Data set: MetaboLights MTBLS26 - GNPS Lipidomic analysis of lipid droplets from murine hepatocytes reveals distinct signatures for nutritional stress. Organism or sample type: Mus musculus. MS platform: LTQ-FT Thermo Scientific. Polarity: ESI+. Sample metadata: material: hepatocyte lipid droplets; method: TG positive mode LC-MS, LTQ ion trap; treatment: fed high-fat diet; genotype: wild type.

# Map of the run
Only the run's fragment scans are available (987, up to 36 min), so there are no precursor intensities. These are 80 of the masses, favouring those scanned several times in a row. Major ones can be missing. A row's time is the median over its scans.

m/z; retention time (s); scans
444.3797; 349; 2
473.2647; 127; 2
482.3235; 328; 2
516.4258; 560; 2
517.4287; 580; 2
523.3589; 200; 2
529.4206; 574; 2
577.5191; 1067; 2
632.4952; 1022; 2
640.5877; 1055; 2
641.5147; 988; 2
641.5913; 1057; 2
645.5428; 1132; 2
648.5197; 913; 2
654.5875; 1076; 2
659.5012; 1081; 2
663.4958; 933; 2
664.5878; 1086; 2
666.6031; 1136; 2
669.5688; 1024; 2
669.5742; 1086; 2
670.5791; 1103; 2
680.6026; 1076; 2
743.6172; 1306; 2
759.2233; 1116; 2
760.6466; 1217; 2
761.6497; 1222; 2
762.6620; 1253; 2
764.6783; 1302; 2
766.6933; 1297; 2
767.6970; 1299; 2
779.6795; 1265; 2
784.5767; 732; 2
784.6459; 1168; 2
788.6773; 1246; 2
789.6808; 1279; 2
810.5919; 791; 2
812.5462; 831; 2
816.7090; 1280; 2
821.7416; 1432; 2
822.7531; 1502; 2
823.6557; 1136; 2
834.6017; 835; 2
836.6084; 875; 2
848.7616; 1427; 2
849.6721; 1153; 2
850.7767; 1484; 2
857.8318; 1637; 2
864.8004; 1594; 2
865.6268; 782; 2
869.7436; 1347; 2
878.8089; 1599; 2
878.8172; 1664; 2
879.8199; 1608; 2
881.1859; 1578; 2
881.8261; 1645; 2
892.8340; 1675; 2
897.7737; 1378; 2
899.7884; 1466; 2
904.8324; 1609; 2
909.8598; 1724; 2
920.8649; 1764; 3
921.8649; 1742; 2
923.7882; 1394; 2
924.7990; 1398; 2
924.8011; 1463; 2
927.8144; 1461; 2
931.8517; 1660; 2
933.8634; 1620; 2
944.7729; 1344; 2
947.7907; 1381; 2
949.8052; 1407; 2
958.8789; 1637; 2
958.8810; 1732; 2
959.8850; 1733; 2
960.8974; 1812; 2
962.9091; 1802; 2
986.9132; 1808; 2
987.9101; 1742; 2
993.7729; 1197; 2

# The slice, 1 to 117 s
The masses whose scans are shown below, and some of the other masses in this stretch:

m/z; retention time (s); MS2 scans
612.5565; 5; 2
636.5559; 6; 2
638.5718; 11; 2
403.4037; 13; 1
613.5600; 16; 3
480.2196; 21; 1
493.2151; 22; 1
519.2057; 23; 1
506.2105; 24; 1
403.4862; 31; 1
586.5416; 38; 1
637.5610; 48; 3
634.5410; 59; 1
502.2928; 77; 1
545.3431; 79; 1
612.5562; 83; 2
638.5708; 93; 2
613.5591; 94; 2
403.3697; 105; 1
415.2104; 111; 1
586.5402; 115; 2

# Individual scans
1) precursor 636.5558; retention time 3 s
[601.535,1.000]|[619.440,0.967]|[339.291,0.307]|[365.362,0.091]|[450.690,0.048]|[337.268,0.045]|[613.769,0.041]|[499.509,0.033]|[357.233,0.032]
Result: Tentative composition C39H74NO5+. Some main peaks are unassigned, so the spectrum may be mixed.

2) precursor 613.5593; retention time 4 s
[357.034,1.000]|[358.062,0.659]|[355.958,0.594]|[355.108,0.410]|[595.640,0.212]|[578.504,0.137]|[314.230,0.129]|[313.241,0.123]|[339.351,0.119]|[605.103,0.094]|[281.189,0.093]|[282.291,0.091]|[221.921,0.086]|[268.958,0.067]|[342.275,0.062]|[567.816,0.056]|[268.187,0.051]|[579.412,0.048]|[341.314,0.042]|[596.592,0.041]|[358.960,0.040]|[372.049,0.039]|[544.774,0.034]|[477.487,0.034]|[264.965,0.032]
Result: Tentative composition C37H74NO5+. What was isolated is the M+1 isotope of that ion.

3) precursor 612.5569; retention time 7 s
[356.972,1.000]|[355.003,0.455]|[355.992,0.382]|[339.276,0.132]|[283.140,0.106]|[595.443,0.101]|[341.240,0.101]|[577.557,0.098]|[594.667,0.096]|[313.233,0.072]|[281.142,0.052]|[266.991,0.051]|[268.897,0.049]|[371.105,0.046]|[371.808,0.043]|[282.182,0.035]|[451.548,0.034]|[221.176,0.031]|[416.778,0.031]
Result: Tentative composition C37H74NO5+. A better scan would help confirm this. Some main peaks are unassigned, so the spectrum may be mixed.

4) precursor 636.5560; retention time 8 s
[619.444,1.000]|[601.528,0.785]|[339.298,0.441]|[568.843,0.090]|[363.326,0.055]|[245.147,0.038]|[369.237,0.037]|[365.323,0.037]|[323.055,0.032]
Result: Tentative composition C39H74NO5+. Some main peaks are unassigned, so the spectrum may be mixed.

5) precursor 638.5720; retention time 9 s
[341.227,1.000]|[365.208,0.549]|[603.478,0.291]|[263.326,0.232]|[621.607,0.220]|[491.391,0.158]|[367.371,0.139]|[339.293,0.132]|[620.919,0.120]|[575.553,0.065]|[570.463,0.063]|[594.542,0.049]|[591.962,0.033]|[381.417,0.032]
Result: Tentative composition C39H76NO5+. A better scan would help confirm this. Some main peaks are unassigned, so the spectrum may be mixed.

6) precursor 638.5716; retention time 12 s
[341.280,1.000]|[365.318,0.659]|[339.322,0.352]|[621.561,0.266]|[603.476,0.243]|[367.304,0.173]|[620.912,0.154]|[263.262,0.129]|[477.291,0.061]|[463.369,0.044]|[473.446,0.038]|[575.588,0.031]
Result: Tentative composition C39H76NO5+. A better scan would help confirm this. Some main peaks are unassigned, so the spectrum may be mixed.

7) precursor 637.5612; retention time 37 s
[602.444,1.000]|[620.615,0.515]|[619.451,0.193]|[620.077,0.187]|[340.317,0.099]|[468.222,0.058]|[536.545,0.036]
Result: Tentative composition C39H74NO5+. What was isolated is the M+1 isotope of that ion.

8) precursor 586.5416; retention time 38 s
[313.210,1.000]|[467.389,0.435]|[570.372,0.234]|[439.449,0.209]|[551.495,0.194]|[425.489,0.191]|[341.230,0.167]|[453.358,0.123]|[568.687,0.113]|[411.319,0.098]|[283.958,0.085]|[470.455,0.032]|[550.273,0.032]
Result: Tentative composition C35H72NO5+. Some main peaks are unassigned, so the spectrum may be mixed.

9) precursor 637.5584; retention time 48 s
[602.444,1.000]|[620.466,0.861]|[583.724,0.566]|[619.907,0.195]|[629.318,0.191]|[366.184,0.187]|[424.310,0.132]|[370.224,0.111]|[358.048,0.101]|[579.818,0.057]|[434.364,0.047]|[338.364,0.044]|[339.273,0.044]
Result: Tentative composition C39H74NO5+. What was isolated is the M+1 isotope of that ion.

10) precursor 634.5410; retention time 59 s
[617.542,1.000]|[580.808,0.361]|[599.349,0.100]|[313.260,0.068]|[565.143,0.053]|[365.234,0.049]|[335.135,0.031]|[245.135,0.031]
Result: Tentative composition C37H73NNaO5+. Another ion of the same compound would help confirm this. Some main peaks are unassigned, so the spectrum may be mixed.

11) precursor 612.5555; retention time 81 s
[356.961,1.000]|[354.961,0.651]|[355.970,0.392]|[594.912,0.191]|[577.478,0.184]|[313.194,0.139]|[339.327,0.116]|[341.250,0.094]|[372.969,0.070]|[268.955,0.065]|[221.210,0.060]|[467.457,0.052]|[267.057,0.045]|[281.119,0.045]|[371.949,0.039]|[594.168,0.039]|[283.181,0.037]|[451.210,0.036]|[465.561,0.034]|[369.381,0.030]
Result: Tentative composition C37H74NO5+. A better scan would help confirm this. Some main peaks are unassigned, so the spectrum may be mixed.

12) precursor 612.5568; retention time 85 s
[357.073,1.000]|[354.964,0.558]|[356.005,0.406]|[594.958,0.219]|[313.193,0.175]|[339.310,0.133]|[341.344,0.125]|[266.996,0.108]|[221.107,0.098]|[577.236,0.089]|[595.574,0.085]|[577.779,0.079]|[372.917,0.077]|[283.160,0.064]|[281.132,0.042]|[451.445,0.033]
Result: Tentative composition C37H74NO5+. Some main peaks are unassigned, so the spectrum may be mixed.

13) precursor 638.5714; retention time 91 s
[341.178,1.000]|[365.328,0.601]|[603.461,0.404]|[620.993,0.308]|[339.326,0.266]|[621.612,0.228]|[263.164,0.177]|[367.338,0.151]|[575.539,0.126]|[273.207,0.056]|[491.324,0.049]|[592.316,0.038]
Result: Tentative composition C39H76NO5+. A better scan would help confirm this.

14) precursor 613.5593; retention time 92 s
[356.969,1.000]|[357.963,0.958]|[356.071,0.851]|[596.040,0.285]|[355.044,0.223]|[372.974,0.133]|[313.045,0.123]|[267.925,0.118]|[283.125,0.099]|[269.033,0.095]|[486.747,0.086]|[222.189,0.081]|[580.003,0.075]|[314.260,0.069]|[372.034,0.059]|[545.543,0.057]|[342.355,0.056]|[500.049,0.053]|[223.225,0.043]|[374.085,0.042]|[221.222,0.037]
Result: Tentative composition C37H74NO5+. What was isolated is the M+1 isotope of that ion.

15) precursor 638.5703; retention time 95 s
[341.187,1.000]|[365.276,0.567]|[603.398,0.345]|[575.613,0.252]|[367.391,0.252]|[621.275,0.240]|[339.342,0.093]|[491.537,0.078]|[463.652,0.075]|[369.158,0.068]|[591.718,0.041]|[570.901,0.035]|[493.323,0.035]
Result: Tentative composition C39H76NO5+. Some main peaks are unassigned, so the spectrum may be mixed.

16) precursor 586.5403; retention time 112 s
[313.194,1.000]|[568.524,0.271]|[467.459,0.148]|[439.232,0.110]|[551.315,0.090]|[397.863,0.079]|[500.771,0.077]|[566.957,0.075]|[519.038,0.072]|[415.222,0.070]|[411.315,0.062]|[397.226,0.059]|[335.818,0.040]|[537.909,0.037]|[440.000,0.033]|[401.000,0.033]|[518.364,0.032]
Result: Tentative composition C35H72NO5+.

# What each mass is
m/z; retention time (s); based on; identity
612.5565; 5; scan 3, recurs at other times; tentatively C37H74NO5+ (the spectrum may be mixed) (perhaps background, or a peak's tail)
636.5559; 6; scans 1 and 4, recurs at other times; tentatively C39H74NO5+ (the spectrum may be mixed) (perhaps background, or a peak's tail)
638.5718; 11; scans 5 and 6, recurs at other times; tentatively C39H76NO5+ (the spectrum may be mixed) (perhaps background, or a peak's tail)
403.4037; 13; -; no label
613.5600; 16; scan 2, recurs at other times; perhaps an isotope peak of C37H74NO5+ (perhaps background, or a peak's tail)
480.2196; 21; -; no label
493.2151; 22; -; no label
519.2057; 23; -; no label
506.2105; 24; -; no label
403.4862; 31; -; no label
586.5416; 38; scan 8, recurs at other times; tentatively C35H72NO5+ (the spectrum may be mixed) (perhaps background, or a peak's tail)
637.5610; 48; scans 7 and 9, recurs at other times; perhaps an isotope peak of C39H74NO5+ (perhaps background, or a peak's tail)
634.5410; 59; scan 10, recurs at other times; tentatively C37H73NNaO5+ (the spectrum may be mixed) (perhaps background, or a peak's tail)
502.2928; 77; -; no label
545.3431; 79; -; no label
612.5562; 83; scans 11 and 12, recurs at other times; tentatively C37H74NO5+ (the spectrum may be mixed) (perhaps background, or a peak's tail)
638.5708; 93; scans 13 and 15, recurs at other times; tentatively C39H76NO5+ (perhaps background, or a peak's tail)
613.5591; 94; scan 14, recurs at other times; perhaps an isotope peak of C37H74NO5+ (perhaps background, or a peak's tail)
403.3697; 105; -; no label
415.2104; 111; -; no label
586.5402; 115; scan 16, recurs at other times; tentatively C35H72NO5+ (perhaps background, or a peak's tail)